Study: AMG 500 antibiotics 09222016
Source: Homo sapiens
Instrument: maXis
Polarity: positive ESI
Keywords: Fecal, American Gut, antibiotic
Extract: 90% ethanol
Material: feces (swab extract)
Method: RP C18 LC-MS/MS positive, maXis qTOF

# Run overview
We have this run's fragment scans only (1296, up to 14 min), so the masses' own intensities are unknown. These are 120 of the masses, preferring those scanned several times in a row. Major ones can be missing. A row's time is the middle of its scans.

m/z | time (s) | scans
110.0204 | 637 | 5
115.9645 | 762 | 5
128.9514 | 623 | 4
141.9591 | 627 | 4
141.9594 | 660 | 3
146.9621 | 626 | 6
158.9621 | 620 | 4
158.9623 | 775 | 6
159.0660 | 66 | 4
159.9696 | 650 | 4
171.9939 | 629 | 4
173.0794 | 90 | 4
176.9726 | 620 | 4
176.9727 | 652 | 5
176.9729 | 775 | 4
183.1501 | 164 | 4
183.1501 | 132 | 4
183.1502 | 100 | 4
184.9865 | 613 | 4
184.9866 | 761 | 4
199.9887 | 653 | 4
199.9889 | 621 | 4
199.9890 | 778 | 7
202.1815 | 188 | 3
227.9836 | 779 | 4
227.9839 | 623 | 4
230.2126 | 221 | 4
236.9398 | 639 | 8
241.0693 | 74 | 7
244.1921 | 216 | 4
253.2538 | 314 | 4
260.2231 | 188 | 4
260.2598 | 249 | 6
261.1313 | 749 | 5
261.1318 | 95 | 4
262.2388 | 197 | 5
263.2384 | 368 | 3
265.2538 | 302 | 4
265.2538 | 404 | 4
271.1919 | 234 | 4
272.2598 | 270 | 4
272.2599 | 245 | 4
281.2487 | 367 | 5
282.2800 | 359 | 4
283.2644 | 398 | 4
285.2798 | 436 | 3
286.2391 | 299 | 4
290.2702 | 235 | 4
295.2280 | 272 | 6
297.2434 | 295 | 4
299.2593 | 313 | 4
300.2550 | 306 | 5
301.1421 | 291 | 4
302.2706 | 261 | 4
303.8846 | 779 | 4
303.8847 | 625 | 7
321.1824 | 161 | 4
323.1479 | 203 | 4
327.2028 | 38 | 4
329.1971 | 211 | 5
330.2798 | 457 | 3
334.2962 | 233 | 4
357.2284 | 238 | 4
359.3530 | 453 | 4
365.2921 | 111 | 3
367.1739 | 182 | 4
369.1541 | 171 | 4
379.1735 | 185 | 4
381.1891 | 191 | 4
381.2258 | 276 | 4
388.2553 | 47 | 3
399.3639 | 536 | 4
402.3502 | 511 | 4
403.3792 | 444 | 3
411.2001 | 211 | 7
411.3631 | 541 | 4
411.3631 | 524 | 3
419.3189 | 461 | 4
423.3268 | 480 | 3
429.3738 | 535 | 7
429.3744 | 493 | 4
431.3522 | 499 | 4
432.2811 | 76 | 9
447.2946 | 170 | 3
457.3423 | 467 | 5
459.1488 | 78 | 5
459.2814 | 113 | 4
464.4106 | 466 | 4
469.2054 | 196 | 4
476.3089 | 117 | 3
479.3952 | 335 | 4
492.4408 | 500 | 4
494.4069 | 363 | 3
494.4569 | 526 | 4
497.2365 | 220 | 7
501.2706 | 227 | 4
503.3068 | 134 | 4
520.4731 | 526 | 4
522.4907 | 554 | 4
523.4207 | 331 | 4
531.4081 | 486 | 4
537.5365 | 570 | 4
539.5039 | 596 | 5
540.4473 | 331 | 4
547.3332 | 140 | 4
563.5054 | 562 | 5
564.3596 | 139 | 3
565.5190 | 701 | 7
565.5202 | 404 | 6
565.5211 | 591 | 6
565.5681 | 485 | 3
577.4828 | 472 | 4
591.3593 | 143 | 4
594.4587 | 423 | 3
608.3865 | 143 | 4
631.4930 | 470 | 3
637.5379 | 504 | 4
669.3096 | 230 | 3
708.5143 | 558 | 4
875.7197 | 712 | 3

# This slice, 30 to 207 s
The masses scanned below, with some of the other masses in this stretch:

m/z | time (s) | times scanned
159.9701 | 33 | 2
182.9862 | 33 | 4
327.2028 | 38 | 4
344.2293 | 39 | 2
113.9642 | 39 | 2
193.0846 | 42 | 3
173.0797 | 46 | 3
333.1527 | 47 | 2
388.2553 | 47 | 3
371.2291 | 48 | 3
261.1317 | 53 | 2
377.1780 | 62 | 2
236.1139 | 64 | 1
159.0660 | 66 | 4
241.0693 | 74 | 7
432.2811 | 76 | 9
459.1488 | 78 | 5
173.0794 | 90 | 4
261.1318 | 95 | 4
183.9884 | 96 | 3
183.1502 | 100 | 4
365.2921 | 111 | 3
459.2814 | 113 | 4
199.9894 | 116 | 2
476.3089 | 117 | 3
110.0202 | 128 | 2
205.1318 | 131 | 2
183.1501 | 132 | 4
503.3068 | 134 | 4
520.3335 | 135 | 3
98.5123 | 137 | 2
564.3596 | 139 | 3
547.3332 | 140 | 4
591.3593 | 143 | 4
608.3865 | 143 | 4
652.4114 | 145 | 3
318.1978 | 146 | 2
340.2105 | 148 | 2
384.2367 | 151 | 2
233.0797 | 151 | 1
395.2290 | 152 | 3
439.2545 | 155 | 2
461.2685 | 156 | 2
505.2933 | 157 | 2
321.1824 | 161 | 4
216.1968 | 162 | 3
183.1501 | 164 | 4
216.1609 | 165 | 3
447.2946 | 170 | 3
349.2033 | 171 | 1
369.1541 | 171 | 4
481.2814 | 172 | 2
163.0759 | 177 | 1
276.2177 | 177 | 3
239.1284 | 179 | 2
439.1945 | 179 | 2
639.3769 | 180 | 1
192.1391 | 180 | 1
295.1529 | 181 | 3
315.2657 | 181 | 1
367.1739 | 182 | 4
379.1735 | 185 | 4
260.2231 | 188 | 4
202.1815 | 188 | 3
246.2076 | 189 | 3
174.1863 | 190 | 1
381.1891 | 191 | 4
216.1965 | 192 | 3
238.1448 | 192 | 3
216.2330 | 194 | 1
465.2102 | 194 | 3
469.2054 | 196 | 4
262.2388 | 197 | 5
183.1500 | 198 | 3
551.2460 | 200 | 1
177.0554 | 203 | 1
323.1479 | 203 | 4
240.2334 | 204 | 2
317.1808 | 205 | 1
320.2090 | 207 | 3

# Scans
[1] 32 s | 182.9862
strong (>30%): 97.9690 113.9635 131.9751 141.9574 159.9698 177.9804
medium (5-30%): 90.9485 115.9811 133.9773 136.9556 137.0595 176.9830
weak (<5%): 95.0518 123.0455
Reads as inorganic or metal-containing ion.

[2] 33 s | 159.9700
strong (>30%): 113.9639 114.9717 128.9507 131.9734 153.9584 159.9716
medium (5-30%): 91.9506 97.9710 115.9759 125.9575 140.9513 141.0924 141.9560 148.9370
Reads as inorganic or metal-containing ion.

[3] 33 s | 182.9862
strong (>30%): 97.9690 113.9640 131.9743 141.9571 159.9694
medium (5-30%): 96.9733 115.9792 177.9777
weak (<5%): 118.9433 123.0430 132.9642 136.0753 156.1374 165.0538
Reads as inorganic or metal-containing ion.

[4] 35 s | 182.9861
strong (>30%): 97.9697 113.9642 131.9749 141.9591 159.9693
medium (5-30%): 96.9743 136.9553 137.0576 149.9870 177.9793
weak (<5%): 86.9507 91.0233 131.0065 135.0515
Reads as inorganic or metal-containing ion.

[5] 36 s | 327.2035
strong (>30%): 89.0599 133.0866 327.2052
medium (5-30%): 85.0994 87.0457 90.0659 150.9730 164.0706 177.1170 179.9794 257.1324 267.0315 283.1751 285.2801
Tentatively heptaethylene glycol, OCCOCCOCCOCCOCCOCCOCCO (C14H30O8, [M+H]+).
Peak formulas, by exact mass: m/z 327.2052 C14H31O8+ precursor; m/z 283.1751 C12H27O7+ (loss of C2H4O); m/z 133.0866 C6H13O3+; m/z 89.0599 C4H9O2+
Ranked candidates for C14H30O8 [M+H]+: heptaethylene glycol, OCCOCCOCCOCCOCCOCCOCCO: 58%; not listed: 42%

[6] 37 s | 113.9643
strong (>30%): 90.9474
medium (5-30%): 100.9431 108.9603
Probably not a sample metabolite as such: iron adduct ion, FeC2H4NO+.

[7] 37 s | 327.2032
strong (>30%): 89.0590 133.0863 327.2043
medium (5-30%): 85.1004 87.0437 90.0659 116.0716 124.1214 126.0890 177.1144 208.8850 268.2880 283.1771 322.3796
Tentatively heptaethylene glycol, OCCOCCOCCOCCOCCOCCOCCO (C14H30O8, [M+H]+).
Peak formulas, by exact mass: m/z 327.2043 C14H31O8+ precursor; m/z 283.1771 C12H27O7+ (loss of C2H4O); m/z 133.0863 C6H13O3+; m/z 89.0590 C4H9O2+; m/z 87.0437 C4H7O2+; m/z 85.1004 C6H13+
Ranked candidates for C14H30O8 [M+H]+: heptaethylene glycol, OCCOCCOCCOCCOCCOCCOCCO: 58%; not listed: 42%

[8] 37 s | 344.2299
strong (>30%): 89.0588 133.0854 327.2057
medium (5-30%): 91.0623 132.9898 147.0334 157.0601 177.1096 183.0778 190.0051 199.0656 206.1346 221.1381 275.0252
Comes out with scan 5, and together they fit one molecule, C14H30O8, as [M+H]+ there and [M+NH4]+ here. [M+NH4]+ of C14H30O8, probably heptaethylene glycol, OCCOCCOCCOCCOCCOCCOCCO. Likely class: Organooxygen compounds. This scan alone may not settle the call.
Peak formulas, by exact mass: m/z 133.0854 C6H13O3+; m/z 89.0588 C4H9O2+
Ranked candidates for C14H30O8 [M+NH4]+: heptaethylene glycol, OCCOCCOCCOCCOCCOCCOCCO: 83%; not listed: 17%

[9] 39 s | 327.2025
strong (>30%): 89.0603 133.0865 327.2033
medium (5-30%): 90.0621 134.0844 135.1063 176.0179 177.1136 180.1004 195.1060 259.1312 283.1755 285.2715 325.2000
Elutes with scan 8, and together they fit one molecule, C14H30O8, as [M+NH4]+ there and [M+H]+ here. Tentatively heptaethylene glycol, OCCOCCOCCOCCOCCOCCOCCO (C14H30O8, [M+H]+).
Peak formulas, by exact mass: m/z 327.2033 C14H31O8+ precursor; m/z 283.1755 C12H27O7+ (loss of C2H4O); m/z 177.1136 C8H17O4+; m/z 133.0865 C6H13O3+; m/z 89.0603 C4H9O2+
Ranked candidates for C14H30O8 [M+H]+: heptaethylene glycol, OCCOCCOCCOCCOCCOCCOCCO: 61%; not listed: 39%

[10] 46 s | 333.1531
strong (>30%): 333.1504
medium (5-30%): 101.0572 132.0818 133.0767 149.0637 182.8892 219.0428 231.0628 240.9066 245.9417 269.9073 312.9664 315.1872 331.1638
Small ions: 132.0818 C9H10N+. Formula: undetermined. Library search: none.

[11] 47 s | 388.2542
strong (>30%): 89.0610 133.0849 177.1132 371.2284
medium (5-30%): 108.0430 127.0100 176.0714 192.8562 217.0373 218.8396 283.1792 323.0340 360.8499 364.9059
Tentative composition C16H38NO9+. This scan alone may not settle the call.

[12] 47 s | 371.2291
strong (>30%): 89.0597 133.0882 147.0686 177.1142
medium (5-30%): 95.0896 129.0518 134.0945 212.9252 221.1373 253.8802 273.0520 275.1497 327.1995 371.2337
Ion formula C16H35O9+; adduct and structure open. This scan alone may not settle the call. Some main peaks are unassigned, so the spectrum may be mixed.

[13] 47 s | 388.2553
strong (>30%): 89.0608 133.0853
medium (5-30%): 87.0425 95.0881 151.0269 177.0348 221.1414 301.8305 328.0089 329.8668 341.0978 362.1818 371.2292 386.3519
Tentative composition C16H38NO9+. This scan alone may not settle the call.

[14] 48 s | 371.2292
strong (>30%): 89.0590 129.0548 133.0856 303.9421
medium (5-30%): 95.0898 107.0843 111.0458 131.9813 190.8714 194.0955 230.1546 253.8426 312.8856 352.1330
Ion formula C16H35O9+; adduct and structure open. This scan alone may not settle the call. Some main peaks are unassigned, so the spectrum may be mixed.

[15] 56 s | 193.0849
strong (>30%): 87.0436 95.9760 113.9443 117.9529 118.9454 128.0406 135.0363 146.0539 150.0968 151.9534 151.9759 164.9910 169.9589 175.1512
Tentative composition C11H13O3+. This scan alone may not settle the call.

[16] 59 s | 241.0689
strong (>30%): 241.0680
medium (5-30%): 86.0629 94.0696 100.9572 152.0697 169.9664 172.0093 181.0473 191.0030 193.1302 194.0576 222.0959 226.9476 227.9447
Tentative composition C9H14NaO6+. This scan alone may not settle the call. Some main peaks are unassigned, so the spectrum may be mixed.

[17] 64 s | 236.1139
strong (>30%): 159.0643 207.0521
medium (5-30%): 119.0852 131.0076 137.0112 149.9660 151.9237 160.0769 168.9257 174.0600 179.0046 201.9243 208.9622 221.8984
Tentative composition C9H18NO6+. This scan alone may not settle the call. Some main peaks are unassigned, so the spectrum may be mixed.

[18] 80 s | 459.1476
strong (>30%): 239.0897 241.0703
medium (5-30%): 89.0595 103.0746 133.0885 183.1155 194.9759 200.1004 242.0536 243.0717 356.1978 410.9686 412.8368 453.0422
Tentative composition C18H28NaO12+.
Peak formulas, by exact mass: m/z 243.0717 C7H15O9+; m/z 239.0897 C10H16NaO5+; m/z 103.0746 C5H11O2+; m/z 89.0595 C4H9O2+

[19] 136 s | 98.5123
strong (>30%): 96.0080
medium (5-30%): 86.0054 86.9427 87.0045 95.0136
Formula: undetermined. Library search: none.

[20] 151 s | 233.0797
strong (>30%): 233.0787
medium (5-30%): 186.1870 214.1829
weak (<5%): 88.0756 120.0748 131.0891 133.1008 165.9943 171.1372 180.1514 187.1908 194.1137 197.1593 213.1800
Small ions: 133.1008 C10H13+, 88.0756 C4H10NO+. Formula: undetermined. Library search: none.

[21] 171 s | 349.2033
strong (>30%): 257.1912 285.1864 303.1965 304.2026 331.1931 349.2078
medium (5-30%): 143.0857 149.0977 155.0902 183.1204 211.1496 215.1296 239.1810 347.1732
Losses from the precursor: H2O to 331.1931, CH2O2 + H2O to 285.1864. Formula candidates: C20H29O5+, score 0.68. The first would be C20H28O5 as [M+H]+. Under C20H29O5+: peaks explained: 331.1931 C20H27O4+, 303.1965 C19H27O3+, 285.1864 C19H25O2+, 257.1912 C18H25O+, 239.1810 C18H23+, 215.1296 C11H19O4+, 211.1496 C16H19+, 143.0857 C11H11+. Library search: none.

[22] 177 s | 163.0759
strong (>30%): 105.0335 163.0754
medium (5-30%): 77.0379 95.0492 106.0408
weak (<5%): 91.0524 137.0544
Ion formula C10H11O2+; adduct and structure open. Possibly formed in the source.
Peak formulas, by exact mass: m/z 163.0754 C10H11O2+ precursor; m/z 105.0335 C7H5O+ (loss of C3H6O); m/z 95.0492 C6H7O+ (loss of C4H4O); m/z 77.0379 C6H5+ (loss of C4H6O2)

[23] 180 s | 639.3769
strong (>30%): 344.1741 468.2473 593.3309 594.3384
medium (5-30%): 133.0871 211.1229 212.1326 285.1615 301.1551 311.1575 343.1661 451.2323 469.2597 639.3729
Likely formula C35H50N4O7 ([M+H]+, ion C35H51N4O7+). Likely class: Tetrapyrroles and derivatives.
Peak formulas, by exact mass: m/z 639.3729 C35H51N4O7+ precursor; m/z 594.3384 C33H46N4O6+•; m/z 593.3309 C33H45N4O6+ (loss of C2H6O); m/z 469.2597 C28H37O6+; m/z 468.2473 C26H34N3O5+; m/z 343.1661 C19H23N2O4+; m/z 311.1575 C10H23N4O7+; m/z 301.1551 C17H21N2O3+; m/z 285.1615 C17H21N2O2+; m/z 212.1326 C14H16N2+•; m/z 211.1229 C14H15N2+

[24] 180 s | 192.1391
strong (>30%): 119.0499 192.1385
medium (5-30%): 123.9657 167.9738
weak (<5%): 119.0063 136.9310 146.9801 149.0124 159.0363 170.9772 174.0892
Tentative composition C12H18NO+.
Peak formulas, by exact mass: m/z 192.1385 C12H18NO+ precursor; m/z 119.0499 C8H7O+ (loss of C4H11N)

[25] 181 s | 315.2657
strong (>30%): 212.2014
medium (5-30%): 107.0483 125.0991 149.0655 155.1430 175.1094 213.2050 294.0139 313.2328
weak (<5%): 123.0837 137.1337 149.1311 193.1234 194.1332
Formula candidates: C17H35N2O3+, score 0.17. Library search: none.

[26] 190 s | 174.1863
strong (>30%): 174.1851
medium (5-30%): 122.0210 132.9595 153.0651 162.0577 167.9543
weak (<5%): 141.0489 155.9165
Tentative composition C10H24NO+. Possibly formed in the source.

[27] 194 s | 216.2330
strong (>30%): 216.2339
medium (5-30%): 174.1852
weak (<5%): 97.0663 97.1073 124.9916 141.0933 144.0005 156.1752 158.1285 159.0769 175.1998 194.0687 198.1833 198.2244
Tentative composition C13H30NO+.
Peak formulas, by exact mass: m/z 216.2339 C13H30NO+ precursor; m/z 174.1852 C10H24NO+ (loss of C3H6); m/z 156.1752 C10H22N+ (loss of C3H8O)

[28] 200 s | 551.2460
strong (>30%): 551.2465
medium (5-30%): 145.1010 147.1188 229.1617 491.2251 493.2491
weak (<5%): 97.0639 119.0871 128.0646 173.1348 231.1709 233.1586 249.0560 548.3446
Ion formula C26H40NaO11+; adduct and structure open.

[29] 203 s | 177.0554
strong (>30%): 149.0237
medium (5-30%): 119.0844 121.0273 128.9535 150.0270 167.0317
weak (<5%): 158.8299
Tentative composition C10H9O3+. This spectrum alone may not be enough to confirm it.
Peak formulas, by exact mass: m/z 149.0237 C8H5O3+ (loss of C2H4)
Ranked candidates for C10H10O4 [M+H-H2O]+: Monoethyl phthalate, CCOC(=O)c1ccccc1C(=O)O: 19%; not listed: 81%

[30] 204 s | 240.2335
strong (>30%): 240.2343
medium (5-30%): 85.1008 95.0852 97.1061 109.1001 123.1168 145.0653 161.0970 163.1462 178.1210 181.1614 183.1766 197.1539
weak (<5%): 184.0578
Losses from the precursor: C3H9N to 181.1614. Small ions: 123.1168 C9H15+, 95.0852 C7H11+, 85.1008 C6H13+. Formula: undetermined. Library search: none.

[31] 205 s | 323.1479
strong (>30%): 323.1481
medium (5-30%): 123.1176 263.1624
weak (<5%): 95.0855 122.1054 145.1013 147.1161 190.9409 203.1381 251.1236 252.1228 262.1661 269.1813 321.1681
Tentative composition C15H24NaO6+. Another ion of the same compound would help confirm this.

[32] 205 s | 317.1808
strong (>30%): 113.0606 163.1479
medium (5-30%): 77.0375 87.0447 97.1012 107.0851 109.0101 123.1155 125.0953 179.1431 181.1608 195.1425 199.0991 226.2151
Small ions: 113.0606 C6H9O2+, 107.0851 C8H11+, 97.1012 C7H13+, 87.0447 C4H7O2+. Formula: undetermined. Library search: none.

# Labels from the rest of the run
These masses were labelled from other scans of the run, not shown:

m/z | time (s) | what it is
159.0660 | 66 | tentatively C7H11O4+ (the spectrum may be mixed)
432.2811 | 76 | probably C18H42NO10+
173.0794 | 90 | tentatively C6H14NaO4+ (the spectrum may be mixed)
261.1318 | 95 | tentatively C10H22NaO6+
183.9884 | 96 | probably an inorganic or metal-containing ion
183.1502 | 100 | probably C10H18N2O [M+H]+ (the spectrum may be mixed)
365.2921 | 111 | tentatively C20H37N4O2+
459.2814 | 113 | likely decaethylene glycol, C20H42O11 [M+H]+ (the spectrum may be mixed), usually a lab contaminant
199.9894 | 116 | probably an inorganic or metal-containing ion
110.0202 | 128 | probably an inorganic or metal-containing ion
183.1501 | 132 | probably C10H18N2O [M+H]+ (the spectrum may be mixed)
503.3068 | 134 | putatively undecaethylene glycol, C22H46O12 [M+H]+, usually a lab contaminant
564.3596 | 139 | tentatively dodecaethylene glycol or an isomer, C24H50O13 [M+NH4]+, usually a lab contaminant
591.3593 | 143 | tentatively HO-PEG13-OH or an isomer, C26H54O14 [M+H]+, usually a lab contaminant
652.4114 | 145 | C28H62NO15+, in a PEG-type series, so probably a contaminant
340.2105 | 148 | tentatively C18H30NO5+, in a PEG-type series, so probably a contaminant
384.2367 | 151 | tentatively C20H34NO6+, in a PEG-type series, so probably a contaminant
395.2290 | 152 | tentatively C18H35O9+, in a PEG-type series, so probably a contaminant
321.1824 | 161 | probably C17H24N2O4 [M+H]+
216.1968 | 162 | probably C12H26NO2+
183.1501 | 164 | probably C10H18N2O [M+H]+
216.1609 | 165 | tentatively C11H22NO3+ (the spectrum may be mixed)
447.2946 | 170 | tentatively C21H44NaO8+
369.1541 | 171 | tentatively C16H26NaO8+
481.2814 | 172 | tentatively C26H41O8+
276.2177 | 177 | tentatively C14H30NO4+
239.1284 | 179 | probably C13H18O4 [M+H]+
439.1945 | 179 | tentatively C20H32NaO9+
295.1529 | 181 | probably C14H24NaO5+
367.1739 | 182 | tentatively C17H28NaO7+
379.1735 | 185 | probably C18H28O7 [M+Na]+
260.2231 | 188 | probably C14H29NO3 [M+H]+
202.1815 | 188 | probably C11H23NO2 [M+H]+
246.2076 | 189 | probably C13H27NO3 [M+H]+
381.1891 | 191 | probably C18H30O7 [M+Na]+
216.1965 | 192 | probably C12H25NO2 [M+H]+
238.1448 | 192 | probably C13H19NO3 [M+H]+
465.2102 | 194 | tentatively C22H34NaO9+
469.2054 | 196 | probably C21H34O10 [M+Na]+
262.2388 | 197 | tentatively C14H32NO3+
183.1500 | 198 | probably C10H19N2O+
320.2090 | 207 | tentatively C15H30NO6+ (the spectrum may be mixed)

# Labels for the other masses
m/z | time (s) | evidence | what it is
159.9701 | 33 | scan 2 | probably an inorganic or metal-containing ion
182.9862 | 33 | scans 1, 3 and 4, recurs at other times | probably an inorganic or metal-containing ion (perhaps background, or a peak's tail)
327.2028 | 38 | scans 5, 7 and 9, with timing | probably [M+H]+ of the molecule that gives 344.2293 (likely heptaethylene glycol), usually a lab contaminant
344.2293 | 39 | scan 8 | likely heptaethylene glycol, C14H30O8 [M+NH4]+, usually a lab contaminant
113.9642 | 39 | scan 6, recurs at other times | probably an iron adduct ion (perhaps background, or a peak's tail)
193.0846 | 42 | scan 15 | tentatively C11H13O3+
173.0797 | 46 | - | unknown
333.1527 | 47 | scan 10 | unknown
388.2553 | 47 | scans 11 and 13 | tentatively C16H38NO9+
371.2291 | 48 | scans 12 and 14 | probably C16H35O9+ (the spectrum may be mixed)
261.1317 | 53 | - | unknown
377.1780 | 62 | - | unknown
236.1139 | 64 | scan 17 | tentatively C9H18NO6+ (the spectrum may be mixed)
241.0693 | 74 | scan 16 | tentatively C9H14NaO6+ (the spectrum may be mixed)
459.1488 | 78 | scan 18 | tentatively C18H28NaO12+
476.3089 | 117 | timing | probably [M+NH4]+ of the molecule that gives 459.2814 (likely decaethylene glycol), usually a lab contaminant
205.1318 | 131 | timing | probably [M+Na]+ of the molecule that gives 183.1501 (C10H18N2O)
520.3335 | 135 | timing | probably [M+NH4]+ of the molecule that gives 503.3068 (putatively undecaethylene glycol), usually a lab contaminant
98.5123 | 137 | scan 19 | unknown
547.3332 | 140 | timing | probably [M+H]+ of the molecule that gives 564.3596 (tentatively dodecaethylene glycol or an isomer), usually a lab contaminant
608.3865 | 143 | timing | probably [M+NH4]+ of the molecule that gives 591.3593 (tentatively HO-PEG13-OH or an isomer), usually a lab contaminant
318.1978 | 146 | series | probably an ethoxylated polymer, one of a series 44.026 Da apart in neutral mass
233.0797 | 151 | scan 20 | unknown
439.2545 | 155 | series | probably an ethoxylated polymer, one of a series 44.026 Da apart in neutral mass
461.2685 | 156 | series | probably an ethoxylated polymer, one of a series 44.026 Da apart in neutral mass
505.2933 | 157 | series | probably an ethoxylated polymer, one of a series 44.026 Da apart in neutral mass
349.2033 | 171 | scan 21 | unknown
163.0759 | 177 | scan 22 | C10H11O2+
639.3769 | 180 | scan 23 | probably C35H50N4O7 [M+H]+
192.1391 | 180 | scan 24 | tentatively C12H18NO+
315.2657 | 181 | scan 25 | unknown
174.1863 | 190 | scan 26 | tentatively C10H24NO+
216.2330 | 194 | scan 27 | tentatively C13H30NO+
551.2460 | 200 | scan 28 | probably C26H40NaO11+
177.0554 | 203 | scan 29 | tentatively C10H9O3+
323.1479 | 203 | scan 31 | tentatively C15H24NaO6+
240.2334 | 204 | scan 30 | unknown
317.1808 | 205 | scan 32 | unknown

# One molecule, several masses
- At 39 s, 2 masses probably come from one molecule, likely heptaethylene glycol (C14H30O8), usually a lab contaminant: 344.2293 [M+NH4]+ and 327.2028 [M+H]+.
- At 113 s, 2 masses probably come from one molecule, likely decaethylene glycol (C20H42O11), usually a lab contaminant: 459.2814 [M+H]+ and 476.3089 [M+NH4]+.
- At 132 s, 2 masses probably come from one molecule, C10H18N2O: 183.1501 [M+H]+ and 205.1318 [M+Na]+.
- At 134 s, 2 masses probably come from one molecule, putatively undecaethylene glycol (C22H46O12), usually a lab contaminant: 503.3068 [M+H]+ and 520.3335 [M+NH4]+.
- At 139 s, 2 masses probably come from one molecule, tentatively dodecaethylene glycol or an isomer (C24H50O13), usually a lab contaminant: 564.3596 [M+NH4]+ and 547.3332 [M+H]+.
- At 143 s, 2 masses probably come from one molecule, tentatively HO-PEG13-OH or an isomer (C26H54O14), usually a lab contaminant: 591.3593 [M+H]+ and 608.3865 [M+NH4]+.